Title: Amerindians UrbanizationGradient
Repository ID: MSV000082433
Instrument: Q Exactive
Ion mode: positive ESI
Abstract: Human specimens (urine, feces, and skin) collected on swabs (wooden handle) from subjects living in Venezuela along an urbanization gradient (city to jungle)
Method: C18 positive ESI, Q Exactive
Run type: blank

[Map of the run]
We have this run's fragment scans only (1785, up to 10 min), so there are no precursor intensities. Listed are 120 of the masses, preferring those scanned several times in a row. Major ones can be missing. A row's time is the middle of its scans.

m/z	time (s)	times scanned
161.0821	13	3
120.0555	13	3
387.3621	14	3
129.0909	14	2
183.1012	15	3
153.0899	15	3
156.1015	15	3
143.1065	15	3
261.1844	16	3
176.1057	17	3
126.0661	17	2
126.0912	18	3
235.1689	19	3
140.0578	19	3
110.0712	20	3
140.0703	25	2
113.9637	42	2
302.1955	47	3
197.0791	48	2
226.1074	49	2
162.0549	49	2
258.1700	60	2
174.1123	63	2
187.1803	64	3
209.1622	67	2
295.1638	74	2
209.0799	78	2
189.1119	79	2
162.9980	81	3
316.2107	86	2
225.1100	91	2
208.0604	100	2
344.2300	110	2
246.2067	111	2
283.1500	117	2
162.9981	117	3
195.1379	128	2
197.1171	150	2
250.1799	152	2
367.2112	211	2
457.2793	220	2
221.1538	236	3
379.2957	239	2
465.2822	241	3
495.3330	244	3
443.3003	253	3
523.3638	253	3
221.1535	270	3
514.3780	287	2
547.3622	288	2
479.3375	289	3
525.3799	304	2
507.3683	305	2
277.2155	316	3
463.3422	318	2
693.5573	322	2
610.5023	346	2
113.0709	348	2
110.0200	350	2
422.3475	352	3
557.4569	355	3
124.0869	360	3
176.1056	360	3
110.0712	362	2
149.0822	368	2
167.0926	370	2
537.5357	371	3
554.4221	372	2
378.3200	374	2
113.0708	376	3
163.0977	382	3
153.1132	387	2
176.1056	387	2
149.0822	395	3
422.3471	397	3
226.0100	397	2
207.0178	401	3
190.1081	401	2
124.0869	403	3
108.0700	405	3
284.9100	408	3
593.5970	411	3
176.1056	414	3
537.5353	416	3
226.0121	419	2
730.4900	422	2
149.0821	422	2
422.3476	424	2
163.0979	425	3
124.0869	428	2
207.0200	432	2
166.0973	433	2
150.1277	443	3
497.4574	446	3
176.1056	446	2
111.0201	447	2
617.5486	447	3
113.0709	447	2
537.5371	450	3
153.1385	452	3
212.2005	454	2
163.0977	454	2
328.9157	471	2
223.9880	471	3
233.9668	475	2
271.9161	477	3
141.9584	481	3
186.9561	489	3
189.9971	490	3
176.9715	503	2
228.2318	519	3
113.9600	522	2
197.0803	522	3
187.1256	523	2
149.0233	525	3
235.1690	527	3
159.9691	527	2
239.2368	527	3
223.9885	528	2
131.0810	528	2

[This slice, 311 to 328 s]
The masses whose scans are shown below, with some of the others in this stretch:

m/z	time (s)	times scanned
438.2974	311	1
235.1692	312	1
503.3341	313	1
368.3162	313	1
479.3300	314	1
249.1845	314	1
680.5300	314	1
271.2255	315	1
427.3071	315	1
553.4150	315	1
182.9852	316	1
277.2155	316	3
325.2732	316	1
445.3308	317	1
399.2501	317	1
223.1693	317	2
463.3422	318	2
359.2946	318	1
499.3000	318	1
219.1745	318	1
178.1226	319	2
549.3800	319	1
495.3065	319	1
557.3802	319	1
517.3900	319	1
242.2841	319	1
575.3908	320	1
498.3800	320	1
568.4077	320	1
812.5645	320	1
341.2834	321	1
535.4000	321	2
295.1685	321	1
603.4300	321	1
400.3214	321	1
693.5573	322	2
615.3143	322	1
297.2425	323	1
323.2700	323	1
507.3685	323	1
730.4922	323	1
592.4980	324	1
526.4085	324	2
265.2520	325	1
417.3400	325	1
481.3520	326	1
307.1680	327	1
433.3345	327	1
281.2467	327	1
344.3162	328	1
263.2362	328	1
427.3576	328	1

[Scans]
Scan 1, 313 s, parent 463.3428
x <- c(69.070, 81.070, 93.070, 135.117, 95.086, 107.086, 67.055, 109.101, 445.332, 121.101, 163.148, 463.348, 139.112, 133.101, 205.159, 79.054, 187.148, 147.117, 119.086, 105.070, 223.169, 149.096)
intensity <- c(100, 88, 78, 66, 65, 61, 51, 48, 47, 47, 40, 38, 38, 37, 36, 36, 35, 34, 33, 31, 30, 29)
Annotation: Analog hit: Deoxycholic acid | CC(CCC(=O)O)C1CCC2C3CCC4CC(O)CCC4(C)C3CC(O)C12C | [M+H-H2O]+ | delta +88.0524 | +C4H8O2. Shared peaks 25, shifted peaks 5. Ion formula C28H47O5+. The scaffold is a hypothesis.
Peak assignments:
m/z 445.332 C28H45O4+ loss of H2O
m/z 223.169 C14H23O2+
m/z 187.148 C14H19+
m/z 163.148 C12H19+
m/z 147.117 C11H15+
m/z 135.117 C10H15+
m/z 133.101 C10H13+
m/z 121.101 C9H13+
m/z 119.086 C9H11+
m/z 109.101 C8H13+
m/z 107.086 C8H11+
m/z 105.070 C8H9+
m/z 95.086 C7H11+
m/z 93.070 C7H9+
m/z 81.070 C6H9+
m/z 79.054 C6H7+
m/z 69.070 C5H9+
m/z 67.055 C5H7+

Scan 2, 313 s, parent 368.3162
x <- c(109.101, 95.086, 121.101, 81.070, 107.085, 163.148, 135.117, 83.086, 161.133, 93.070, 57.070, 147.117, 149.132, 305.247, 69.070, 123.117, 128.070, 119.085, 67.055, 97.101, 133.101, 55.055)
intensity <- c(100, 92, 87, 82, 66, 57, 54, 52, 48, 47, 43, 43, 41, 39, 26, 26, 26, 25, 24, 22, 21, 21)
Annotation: Ion formula C22H42NO3+; adduct and structure open. (p = 1.00).
Peak assignments:
m/z 305.247 C20H33O2+
m/z 163.148 C12H19+
m/z 161.133 C12H17+
m/z 149.132 C11H17+
m/z 147.117 C11H15+
m/z 135.117 C10H15+
m/z 133.101 C10H13+
m/z 123.117 C9H15+
m/z 121.101 C9H13+
m/z 119.085 C9H11+
m/z 109.101 C8H13+
m/z 107.085 C8H11+
m/z 97.101 C7H13+
m/z 95.086 C7H11+
m/z 93.070 C7H9+
m/z 83.086 C6H11+
m/z 81.070 C6H9+
m/z 69.070 C5H9+
m/z 67.055 C5H7+
m/z 57.070 C4H9+
m/z 55.055 C4H7+

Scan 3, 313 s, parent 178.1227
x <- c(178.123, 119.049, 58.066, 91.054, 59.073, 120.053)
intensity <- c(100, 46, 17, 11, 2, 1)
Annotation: Ion formula C11H16NO+; adduct and structure open. (p = 1.00).
Possible structures for C11H16NO [M]+ (probability):
(3-formylphenyl)methyl-trimethylazanium, C[N+](C)(C)Cc1cccc(C=O)c1, p=0.31
(2-formylphenyl)methyl-trimethylazanium, C[N+](C)(C)Cc1ccccc1C=O, p=0.27
trimethyl(phenacyl)azanium, C[N+](C)(C)CC(=O)c1ccccc1, p=0.16
(4-formylphenyl)methyl-trimethylazanium, C[N+](C)(C)Cc1ccc(C=O)cc1, p=0.04
none of these, p=0.22
Peak assignments:
m/z 178.123 C11H16NO+ (precursor)
m/z 119.049 C8H7O+ loss of C3H9N
m/z 91.054 C7H7+ loss of C4H9NO
m/z 58.066 C3H8N+

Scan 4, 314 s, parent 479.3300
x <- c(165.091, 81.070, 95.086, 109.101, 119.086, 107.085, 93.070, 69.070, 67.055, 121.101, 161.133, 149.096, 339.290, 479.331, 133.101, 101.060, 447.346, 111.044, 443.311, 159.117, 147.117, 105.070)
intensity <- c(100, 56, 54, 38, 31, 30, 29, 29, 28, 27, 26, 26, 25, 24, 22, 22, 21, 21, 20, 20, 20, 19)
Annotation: Precursor loses 2 H2O to 443.311. By mass alone: 161.133 C12H17+, 159.117 C12H15+, 147.117 C11H15+, 133.101 C10H13+, 121.101 C9H13+, 119.086 C9H11+, 109.101 C8H13+, 107.085 C8H11+, 105.070 C8H9+, 95.086 C7H11+, 93.070 C7H9+, 81.070 C6H9+, 69.070 C5H9+, 67.055 C5H7+. Ranked ion formulas (unconfirmed): C27H47N2O3S+, score 0.31. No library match.

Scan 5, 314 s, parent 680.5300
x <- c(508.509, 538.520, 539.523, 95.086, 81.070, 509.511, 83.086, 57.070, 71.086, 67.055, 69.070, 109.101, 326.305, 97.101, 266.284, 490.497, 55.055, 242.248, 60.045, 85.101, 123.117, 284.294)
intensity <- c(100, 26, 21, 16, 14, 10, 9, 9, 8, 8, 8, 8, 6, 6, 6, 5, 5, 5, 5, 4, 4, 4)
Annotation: By mass alone: 109.101 C8H13+, 97.101 C7H13+, 95.086 C7H11+, 83.086 C6H11+, 81.070 C6H9+, 71.086 C5H11+, 69.070 C5H9+, 67.055 C5H7+, 57.070 C4H9+. Formula: undetermined. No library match.

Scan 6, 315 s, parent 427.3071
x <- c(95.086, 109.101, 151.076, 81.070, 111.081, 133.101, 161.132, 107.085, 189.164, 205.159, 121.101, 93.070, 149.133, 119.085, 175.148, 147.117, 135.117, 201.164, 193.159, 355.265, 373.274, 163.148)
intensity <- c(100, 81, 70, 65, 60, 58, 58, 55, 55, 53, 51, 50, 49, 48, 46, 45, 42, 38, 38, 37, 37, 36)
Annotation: Formula C24H42O6 ([M+H]+), rings plus double bonds: 4. No structure assigned.
Peak assignments:
m/z 373.274 C24H37O3+ loss of 3 H2O
m/z 355.265 C24H35O2+
m/z 205.159 C14H21O+
m/z 201.164 C15H21+
m/z 193.159 C13H21O+
m/z 189.164 C14H21+
m/z 175.148 C13H19+
m/z 163.148 C12H19+
m/z 161.132 C12H17+
m/z 151.076 C9H11O2+
m/z 149.133 C11H17+
m/z 147.117 C11H15+
m/z 135.117 C10H15+
m/z 133.101 C10H13+
m/z 121.101 C9H13+
m/z 119.085 C9H11+
m/z 111.081 C7H11O+
m/z 109.101 C8H13+
m/z 107.085 C8H11+
m/z 95.086 C7H11+
m/z 93.070 C7H9+
m/z 81.070 C6H9+

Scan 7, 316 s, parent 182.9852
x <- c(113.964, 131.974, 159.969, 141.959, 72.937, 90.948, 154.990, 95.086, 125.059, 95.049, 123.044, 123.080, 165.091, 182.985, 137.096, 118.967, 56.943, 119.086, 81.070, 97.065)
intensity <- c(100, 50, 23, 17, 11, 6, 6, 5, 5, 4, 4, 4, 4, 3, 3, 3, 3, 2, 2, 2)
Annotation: Probably not a sample metabolite as such: iron adduct ion, FeC5H7N2O2+. A better scan would help confirm this. (p = 0.92)

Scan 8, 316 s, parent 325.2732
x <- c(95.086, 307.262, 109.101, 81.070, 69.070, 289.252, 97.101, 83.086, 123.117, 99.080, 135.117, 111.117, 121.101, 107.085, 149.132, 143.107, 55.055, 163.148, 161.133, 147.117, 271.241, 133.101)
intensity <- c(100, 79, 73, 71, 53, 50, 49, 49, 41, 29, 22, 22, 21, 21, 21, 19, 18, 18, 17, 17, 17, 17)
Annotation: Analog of FA 18:2; mass difference +44.0262, +C2H4O. 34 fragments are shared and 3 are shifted. Likely C20H36O3, observed as [M+H]+. The link is tentative.
Peak assignments:
m/z 307.262 C20H35O2+ loss of H2O
m/z 289.252 C20H33O+ loss of 2 H2O
m/z 163.148 C12H19+
m/z 161.133 C12H17+
m/z 149.132 C11H17+
m/z 147.117 C11H15+
m/z 143.107 C8H15O2+
m/z 135.117 C10H15+
m/z 133.101 C10H13+
m/z 123.117 C9H15+
m/z 121.101 C9H13+
m/z 111.117 C8H15+
m/z 109.101 C8H13+
m/z 107.085 C8H11+
m/z 99.080 C6H11O+
m/z 97.101 C7H13+
m/z 95.086 C7H11+
m/z 83.086 C6H11+
m/z 81.070 C6H9+
m/z 69.070 C5H9+

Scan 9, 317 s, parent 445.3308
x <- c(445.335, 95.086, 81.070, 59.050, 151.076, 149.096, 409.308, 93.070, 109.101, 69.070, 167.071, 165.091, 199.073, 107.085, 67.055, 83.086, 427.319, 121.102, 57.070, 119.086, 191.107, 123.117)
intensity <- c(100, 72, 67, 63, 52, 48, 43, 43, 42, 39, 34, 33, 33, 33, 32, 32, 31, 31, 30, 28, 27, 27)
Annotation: Tentative composition C28H45O4+. (p = 0.81).
Peak assignments:
m/z 445.335 C28H45O4+ (precursor)
m/z 427.319 C28H43O3+ loss of H2O
m/z 409.308 C28H41O2+ loss of 2 H2O
m/z 191.107 C12H15O2+
m/z 167.071 C9H11O3+
m/z 165.091 C10H13O2+
m/z 151.076 C9H11O2+
m/z 149.096 C10H13O+
m/z 123.117 C9H15+
m/z 121.102 C9H13+
m/z 119.086 C9H11+
m/z 109.101 C8H13+
m/z 107.085 C8H11+
m/z 95.086 C7H11+
m/z 93.070 C7H9+
m/z 83.086 C6H11+
m/z 81.070 C6H9+
m/z 69.070 C5H9+
m/z 67.055 C5H7+
m/z 59.050 C3H7O+
m/z 57.070 C4H9+

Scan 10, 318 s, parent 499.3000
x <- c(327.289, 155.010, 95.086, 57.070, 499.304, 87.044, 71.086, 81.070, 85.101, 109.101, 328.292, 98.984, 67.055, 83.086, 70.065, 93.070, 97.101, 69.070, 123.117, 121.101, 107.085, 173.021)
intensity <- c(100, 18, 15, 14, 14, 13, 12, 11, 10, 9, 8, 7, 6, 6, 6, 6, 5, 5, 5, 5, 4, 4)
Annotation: Tentatively the lipid LPG 17:0 (C23H47O9P, [M+H]+). (p = 0.64).
Peak assignments:
m/z 499.304 C23H48O9P+ (precursor)
m/z 327.289 C20H39O3+
m/z 173.021 C3H10O6P+
m/z 155.010 C3H8O5P+
m/z 123.117 C9H15+
m/z 121.101 C9H13+
m/z 109.101 C8H13+
m/z 107.085 C8H11+
m/z 98.984 H4O4P+
m/z 97.101 C7H13+
m/z 95.086 C7H11+
m/z 93.070 C7H9+
m/z 87.044 C4H7O2+
m/z 85.101 C6H13+
m/z 83.086 C6H11+
m/z 81.070 C6H9+
m/z 71.086 C5H11+
m/z 69.070 C5H9+
m/z 67.055 C5H7+
m/z 57.070 C4H9+

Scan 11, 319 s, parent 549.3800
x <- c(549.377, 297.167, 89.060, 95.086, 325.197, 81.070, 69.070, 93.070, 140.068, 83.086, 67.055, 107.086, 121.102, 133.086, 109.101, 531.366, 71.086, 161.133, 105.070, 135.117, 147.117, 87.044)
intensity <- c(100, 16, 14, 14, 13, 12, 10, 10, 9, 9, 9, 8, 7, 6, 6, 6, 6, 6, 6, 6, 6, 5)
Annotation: Tentative composition C32H53O7+. This ion alone may not settle the call. (p = 0.81).
Peak assignments:
m/z 549.377 C32H53O7+ (precursor)
m/z 531.366 C32H51O6+ loss of H2O
m/z 161.133 C12H17+
m/z 147.117 C11H15+
m/z 135.117 C10H15+
m/z 121.102 C9H13+
m/z 109.101 C8H13+
m/z 107.086 C8H11+
m/z 105.070 C8H9+
m/z 95.086 C7H11+
m/z 93.070 C7H9+
m/z 87.044 C4H7O2+
m/z 83.086 C6H11+
m/z 81.070 C6H9+
m/z 71.086 C5H11+
m/z 69.070 C5H9+
m/z 67.055 C5H7+

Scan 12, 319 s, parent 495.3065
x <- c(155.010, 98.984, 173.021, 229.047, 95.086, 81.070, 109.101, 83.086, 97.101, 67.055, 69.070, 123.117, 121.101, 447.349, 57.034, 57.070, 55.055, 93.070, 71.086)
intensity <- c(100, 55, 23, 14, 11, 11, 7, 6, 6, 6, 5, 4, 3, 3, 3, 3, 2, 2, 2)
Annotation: Likely formula C24H47O8P ([M+H]+, ion C24H48O8P+). (p = 0.99).
Peak assignments:
m/z 229.047 C6H14O7P+
m/z 173.021 C3H10O6P+
m/z 155.010 C3H8O5P+
m/z 109.101 C8H13+
m/z 98.984 H4O4P+
m/z 97.101 C7H13+
m/z 95.086 C7H11+
m/z 83.086 C6H11+
m/z 81.070 C6H9+
m/z 69.070 C5H9+
m/z 67.055 C5H7+

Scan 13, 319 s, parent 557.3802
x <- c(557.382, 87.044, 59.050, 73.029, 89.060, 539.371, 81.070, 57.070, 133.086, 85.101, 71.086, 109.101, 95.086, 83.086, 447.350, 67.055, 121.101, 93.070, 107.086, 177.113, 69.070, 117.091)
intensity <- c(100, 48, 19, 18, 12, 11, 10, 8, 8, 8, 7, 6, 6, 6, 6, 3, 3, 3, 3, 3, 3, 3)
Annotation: Likely formula C32H54O6 ([M+Na]+, ion C32H54NaO6+). (p = 0.94).
Peak assignments:
m/z 557.382 C32H54NaO6+ (precursor)
m/z 539.371 C32H52NaO5+ loss of H2O
m/z 121.101 C9H13+
m/z 117.091 C6H13O2+
m/z 109.101 C8H13+
m/z 107.086 C8H11+
m/z 95.086 C7H11+
m/z 93.070 C7H9+
m/z 87.044 C4H7O2+
m/z 85.101 C6H13+
m/z 83.086 C6H11+
m/z 81.070 C6H9+
m/z 73.029 C3H5O2+
m/z 71.086 C5H11+
m/z 69.070 C5H9+
m/z 67.055 C5H7+
m/z 59.050 C3H7O+
m/z 57.070 C4H9+

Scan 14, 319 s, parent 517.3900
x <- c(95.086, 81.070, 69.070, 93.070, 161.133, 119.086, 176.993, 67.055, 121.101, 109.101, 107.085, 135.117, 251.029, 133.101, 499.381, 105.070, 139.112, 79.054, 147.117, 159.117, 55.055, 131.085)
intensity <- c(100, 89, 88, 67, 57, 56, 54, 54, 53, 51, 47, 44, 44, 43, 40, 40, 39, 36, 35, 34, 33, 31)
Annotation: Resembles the [M+H-H2O]+ spectrum of Panaxatriol (CC1(C)CCCC(C)(C2CCC3(C)C2C(O)CC2C4(C)CCC(O)C(C)(C)C4C(O)CC23C)O1, m/z 459.3833); the precursor differs by +C2H2O2. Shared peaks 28, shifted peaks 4. Ion formula C32H53O5+. The scaffold is a hypothesis.
Peak assignments:
m/z 499.381 C32H51O4+ loss of H2O
m/z 161.133 C12H17+
m/z 159.117 C12H15+
m/z 147.117 C11H15+
m/z 135.117 C10H15+
m/z 133.101 C10H13+
m/z 131.085 C10H11+
m/z 121.101 C9H13+
m/z 119.086 C9H11+
m/z 109.101 C8H13+
m/z 107.085 C8H11+
m/z 105.070 C8H9+
m/z 95.086 C7H11+
m/z 93.070 C7H9+
m/z 81.070 C6H9+
m/z 79.054 C6H7+
m/z 69.070 C5H9+
m/z 67.055 C5H7+

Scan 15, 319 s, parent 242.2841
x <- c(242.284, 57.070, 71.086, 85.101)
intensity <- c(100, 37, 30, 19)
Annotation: Ion formula C16H36N+; adduct and structure open. (p = 1.00).
Peak assignments:
m/z 242.284 C16H36N+ (precursor)
m/z 85.101 C6H13+
m/z 71.086 C5H11+
m/z 57.070 C4H9+

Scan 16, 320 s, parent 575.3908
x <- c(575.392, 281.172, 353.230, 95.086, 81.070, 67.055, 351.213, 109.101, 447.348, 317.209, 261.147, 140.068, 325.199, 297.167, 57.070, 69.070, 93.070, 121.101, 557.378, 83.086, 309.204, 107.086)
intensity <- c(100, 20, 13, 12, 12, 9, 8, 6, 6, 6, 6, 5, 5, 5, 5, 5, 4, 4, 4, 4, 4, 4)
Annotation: Precursor loses H2O to 557.378. Ranked ion formulas (unconfirmed): C29H55N2O9+, score 0.79; C32H56NaO7+, score 0.19. Top candidate: [M+H]+ of C29H54N2O9. Assuming C29H55N2O9+: peaks explained: 557.378 C29H53N2O8+, 447.348 C28H47O4+, 353.230 C15H33N2O7+, 351.213 C15H31N2O7+, 325.199 C18H29O5+, 317.209 C15H29N2O5+, 309.204 C18H29O4+, 297.167 C11H25N2O7+, 281.172 C11H25N2O6+, 121.101 C9H13+, 109.101 C8H13+, 107.086 C8H11+, 95.086 C7H11+, 93.070 C7H9+, 83.086 C6H11+, 81.070 C6H9+, 69.070 C5H9+, 67.055 C5H7+, 57.070 C4H9+. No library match.

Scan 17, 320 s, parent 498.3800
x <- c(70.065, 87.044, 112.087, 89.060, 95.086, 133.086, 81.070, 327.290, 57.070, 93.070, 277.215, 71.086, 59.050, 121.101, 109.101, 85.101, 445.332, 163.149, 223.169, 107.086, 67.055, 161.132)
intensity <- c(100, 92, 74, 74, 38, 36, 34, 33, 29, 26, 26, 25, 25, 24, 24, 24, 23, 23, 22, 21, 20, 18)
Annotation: Tentative composition C28H52NO6+. A better scan would help confirm this. (p = 0.84).
Peak assignments:
m/z 445.332 C28H45O4+ loss of 2 H2O + NH3
m/z 327.290 C20H39O3+
m/z 277.215 C18H29O2+
m/z 223.169 C14H23O2+
m/z 163.149 C12H19+
m/z 161.132 C12H17+
m/z 121.101 C9H13+
m/z 109.101 C8H13+
m/z 107.086 C8H11+
m/z 95.086 C7H11+
m/z 93.070 C7H9+
m/z 87.044 C4H7O2+
m/z 85.101 C6H13+
m/z 81.070 C6H9+
m/z 71.086 C5H11+
m/z 67.055 C5H7+
m/z 59.050 C3H7O+
m/z 57.070 C4H9+

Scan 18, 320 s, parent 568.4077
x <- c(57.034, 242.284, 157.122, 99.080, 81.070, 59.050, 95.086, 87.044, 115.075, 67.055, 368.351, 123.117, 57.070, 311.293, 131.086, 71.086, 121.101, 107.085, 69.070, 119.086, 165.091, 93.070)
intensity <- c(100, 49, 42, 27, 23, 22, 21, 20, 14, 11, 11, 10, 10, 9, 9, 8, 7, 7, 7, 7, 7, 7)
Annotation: By mass alone: 131.086 C10H11+, 123.117 C9H15+, 121.101 C9H13+, 119.086 C9H11+, 107.085 C8H11+, 95.086 C7H11+, 93.070 C7H9+, 87.044 C4H7O2+, 81.070 C6H9+, 71.086 C5H11+, 69.070 C5H9+, 67.055 C5H7+, 59.050 C3H7O+, 57.070 C4H9+, 57.034 C3H5O+. Formula: undetermined. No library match.

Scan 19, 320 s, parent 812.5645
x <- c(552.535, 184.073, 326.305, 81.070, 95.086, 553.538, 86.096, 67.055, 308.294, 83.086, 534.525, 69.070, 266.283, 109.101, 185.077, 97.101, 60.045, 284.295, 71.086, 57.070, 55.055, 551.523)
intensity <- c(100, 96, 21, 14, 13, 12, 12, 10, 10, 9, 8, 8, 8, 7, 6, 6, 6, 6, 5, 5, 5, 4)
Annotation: Tentatively the lipid PI-Cer 35:0;O3 (C41H82NO12P, [M+H]+). (p = 0.64).
Peak assignments:
m/z 552.535 C35H70NO3+
m/z 534.525 C35H68NO2+
m/z 326.305 C20H40NO2+
m/z 308.294 C20H38NO+
m/z 284.295 C18H38NO+
m/z 266.283 C18H36N+
m/z 184.073 C5H15NO4P+
m/z 109.101 C8H13+
m/z 97.101 C7H13+
m/z 95.086 C7H11+
m/z 86.096 C5H12N+
m/z 83.086 C6H11+
m/z 81.070 C6H9+
m/z 71.086 C5H11+
m/z 69.070 C5H9+
m/z 67.055 C5H7+
m/z 60.045 C2H6NO+
m/z 57.070 C4H9+
m/z 55.055 C4H7+

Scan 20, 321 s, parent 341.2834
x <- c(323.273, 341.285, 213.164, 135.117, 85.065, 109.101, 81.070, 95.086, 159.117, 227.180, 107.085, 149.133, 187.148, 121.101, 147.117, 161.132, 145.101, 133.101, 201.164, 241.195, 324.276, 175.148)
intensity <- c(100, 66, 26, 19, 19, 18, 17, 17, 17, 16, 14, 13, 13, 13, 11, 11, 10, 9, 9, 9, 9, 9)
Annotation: Ion formula C24H37O+; adduct and structure open. (p = 1.00). Class: Steroids and steroid derivatives.
Peak assignments:
m/z 341.285 C24H37O+ (precursor)
m/z 323.273 C24H35+ loss of H2O
m/z 241.195 C18H25+
m/z 227.180 C17H23+
m/z 213.164 C16H21+
m/z 201.164 C15H21+
m/z 187.148 C14H19+
m/z 175.148 C13H19+
m/z 161.132 C12H17+
m/z 159.117 C12H15+
m/z 149.133 C11H17+
m/z 147.117 C11H15+
m/z 145.101 C11H13+
m/z 135.117 C10H15+
m/z 133.101 C10H13+
m/z 121.101 C9H13+
m/z 109.101 C8H13+
m/z 107.085 C8H11+
m/z 95.086 C7H11+
m/z 85.065 C5H9O+
m/z 81.070 C6H9+

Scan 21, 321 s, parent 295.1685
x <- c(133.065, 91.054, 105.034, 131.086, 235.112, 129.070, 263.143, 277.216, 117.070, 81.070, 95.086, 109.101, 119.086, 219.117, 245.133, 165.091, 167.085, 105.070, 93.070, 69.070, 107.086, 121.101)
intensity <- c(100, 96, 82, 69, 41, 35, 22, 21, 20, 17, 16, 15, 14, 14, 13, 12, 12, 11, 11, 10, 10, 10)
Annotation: Likely formula C20H22O2 ([M+H]+, ion C20H23O2+). (p = 0.90).
Peak assignments:
m/z 263.143 C19H19O+ loss of CH4O
m/z 245.133 C19H17+
m/z 235.112 C17H15O+ loss of C3H8O
m/z 219.117 C17H15+ loss of C3H8O2
m/z 167.085 C13H11+
m/z 165.091 C10H13O2+
m/z 133.065 C9H9O+
m/z 131.086 C10H11+
m/z 129.070 C10H9+
m/z 121.101 C9H13+
m/z 119.086 C9H11+
m/z 117.070 C9H9+
m/z 109.101 C8H13+
m/z 107.086 C8H11+
m/z 105.070 C8H9+
m/z 105.034 C7H5O+
m/z 95.086 C7H11+
m/z 93.070 C7H9+
m/z 91.054 C7H7+
m/z 81.070 C6H9+
m/z 69.070 C5H9+

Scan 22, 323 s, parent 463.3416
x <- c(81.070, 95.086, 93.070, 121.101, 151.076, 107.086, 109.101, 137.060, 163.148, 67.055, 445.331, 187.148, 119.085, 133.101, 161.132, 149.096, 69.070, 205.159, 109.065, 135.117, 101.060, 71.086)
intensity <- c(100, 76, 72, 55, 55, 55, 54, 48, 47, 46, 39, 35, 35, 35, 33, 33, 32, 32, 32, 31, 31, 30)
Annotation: Ion formula C28H47O5+; adduct and structure open. (p = 0.95).
Peak assignments:
m/z 445.331 C28H45O4+ loss of H2O
m/z 205.159 C14H21O+
m/z 187.148 C14H19+
m/z 163.148 C12H19+
m/z 161.132 C12H17+
m/z 151.076 C9H11O2+
m/z 149.096 C10H13O+
m/z 137.060 C8H9O2+
m/z 135.117 C10H15+
m/z 133.101 C10H13+
m/z 121.101 C9H13+
m/z 119.085 C9H11+
m/z 109.101 C8H13+
m/z 109.065 C7H9O+
m/z 107.086 C8H11+
m/z 101.060 C5H9O2+
m/z 95.086 C7H11+
m/z 93.070 C7H9+
m/z 81.070 C6H9+
m/z 71.086 C5H11+
m/z 69.070 C5H9+
m/z 67.055 C5H7+

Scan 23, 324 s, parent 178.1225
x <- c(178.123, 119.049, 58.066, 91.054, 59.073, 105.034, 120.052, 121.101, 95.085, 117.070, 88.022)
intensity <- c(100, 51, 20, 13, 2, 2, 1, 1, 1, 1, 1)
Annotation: Ion formula C11H16NO+; adduct and structure open. (p = 1.00).
Possible structures for C11H16NO [M]+ (probability):
(3-formylphenyl)methyl-trimethylazanium, C[N+](C)(C)Cc1cccc(C=O)c1, p=0.31
(2-formylphenyl)methyl-trimethylazanium, C[N+](C)(C)Cc1ccccc1C=O, p=0.27
trimethyl(phenacyl)azanium, C[N+](C)(C)CC(=O)c1ccccc1, p=0.16
(4-formylphenyl)methyl-trimethylazanium, C[N+](C)(C)Cc1ccc(C=O)cc1, p=0.04
none of these, p=0.22
Peak assignments:
m/z 178.123 C11H16NO+ (precursor)
m/z 119.049 C8H7O+ loss of C3H9N
m/z 91.054 C7H7+ loss of C4H9NO
m/z 58.066 C3H8N+

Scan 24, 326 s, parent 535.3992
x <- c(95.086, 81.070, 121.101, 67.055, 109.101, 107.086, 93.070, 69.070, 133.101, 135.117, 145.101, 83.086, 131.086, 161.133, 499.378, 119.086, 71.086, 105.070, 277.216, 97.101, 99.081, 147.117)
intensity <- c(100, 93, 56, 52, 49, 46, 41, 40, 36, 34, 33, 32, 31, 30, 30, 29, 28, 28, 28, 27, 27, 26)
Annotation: Appears at about the same time as scan 13, and together they fit one molecule, C32H54O6, as [M+Na]+ there and [M+H]+ here. So this ion is probably C32H55O6+.
Possible structures for C32H54O6 [M+H]+ (probability):
C=CC=CC(C)C1OC(=O)CCC=CC(C)C(O)CC(O)C=CC(C)C(O)C(C)CC(C)CCC(O)C1C, p=0.21
C=CC=CC(C)C(O)C(C)C1CCC(C)CC(C)C(O)C(C)C=CC(O)CC(O)C(C)C=CCCC(=O)O1, p=0.03
none of these, p=0.76
Peak assignments:
m/z 499.378 C32H51O4+ loss of 2 H2O
m/z 277.216 C18H29O2+
m/z 161.133 C12H17+
m/z 147.117 C11H15+
m/z 145.101 C11H13+
m/z 135.117 C10H15+
m/z 133.101 C10H13+
m/z 131.086 C10H11+
m/z 121.101 C9H13+
m/z 119.086 C9H11+
m/z 109.101 C8H13+
m/z 107.086 C8H11+
m/z 105.070 C8H9+
m/z 99.081 C6H11O+
m/z 97.101 C7H13+
m/z 95.086 C7H11+
m/z 93.070 C7H9+
m/z 83.086 C6H11+
m/z 81.070 C6H9+
m/z 71.086 C5H11+
m/z 69.070 C5H9+
m/z 67.055 C5H7+

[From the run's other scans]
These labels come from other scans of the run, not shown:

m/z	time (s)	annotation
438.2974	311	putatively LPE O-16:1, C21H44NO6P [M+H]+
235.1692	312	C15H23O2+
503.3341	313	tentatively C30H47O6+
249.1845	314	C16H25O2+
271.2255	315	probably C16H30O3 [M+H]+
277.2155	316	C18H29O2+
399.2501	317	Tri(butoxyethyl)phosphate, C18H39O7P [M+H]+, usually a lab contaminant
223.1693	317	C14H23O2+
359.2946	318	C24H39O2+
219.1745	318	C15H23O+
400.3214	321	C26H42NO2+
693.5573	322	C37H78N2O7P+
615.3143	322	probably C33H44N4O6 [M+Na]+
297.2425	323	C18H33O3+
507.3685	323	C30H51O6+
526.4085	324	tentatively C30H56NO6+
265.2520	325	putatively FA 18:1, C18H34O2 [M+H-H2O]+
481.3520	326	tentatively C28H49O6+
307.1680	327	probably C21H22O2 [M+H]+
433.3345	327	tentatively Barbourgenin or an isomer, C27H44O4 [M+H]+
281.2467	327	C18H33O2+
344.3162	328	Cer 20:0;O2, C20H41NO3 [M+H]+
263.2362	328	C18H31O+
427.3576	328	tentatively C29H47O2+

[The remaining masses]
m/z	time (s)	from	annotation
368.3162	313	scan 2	C22H42NO3+
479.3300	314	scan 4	unknown
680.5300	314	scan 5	unknown
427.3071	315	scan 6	probably C24H42O6 [M+H]+
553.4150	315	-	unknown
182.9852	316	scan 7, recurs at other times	probably an iron adduct ion (perhaps background, or a peak's tail)
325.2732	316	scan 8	probably C20H36O3 [M+H]+
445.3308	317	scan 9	tentatively C28H45O4+
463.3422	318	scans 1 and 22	C28H47O5+
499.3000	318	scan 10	tentatively LPG 17:0, C23H47O9P [M+H]+
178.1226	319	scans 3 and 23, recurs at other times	C11H16NO+ (perhaps background, or a peak's tail)
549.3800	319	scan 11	tentatively C32H53O7+
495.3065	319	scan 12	probably C24H47O8P [M+H]+
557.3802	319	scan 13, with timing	probably [M+Na]+ of the molecule that gives 535.4000 (C32H54O6)
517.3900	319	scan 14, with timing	probably [M+H-H2O]+ of the molecule that gives 535.4000 (C32H54O6)
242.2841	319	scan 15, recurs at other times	C16H36N+ (perhaps background, or a peak's tail)
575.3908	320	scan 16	unknown
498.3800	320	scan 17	tentatively C28H52NO6+
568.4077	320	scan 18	unknown
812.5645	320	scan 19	tentatively PI-Cer 35:0;O3, C41H82NO12P [M+H]+
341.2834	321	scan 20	C24H37O+
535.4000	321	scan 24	probably C32H54O6 [M+H]+
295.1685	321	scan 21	probably C20H22O2 [M+H]+
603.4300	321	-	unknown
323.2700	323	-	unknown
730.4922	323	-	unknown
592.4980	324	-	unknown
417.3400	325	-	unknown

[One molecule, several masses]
- At 321 s, 3 masses probably come from one molecule, C32H54O6: 535.4000 [M+H]+, 557.3802 [M+Na]+ and 517.3900 [M+H-H2O]+.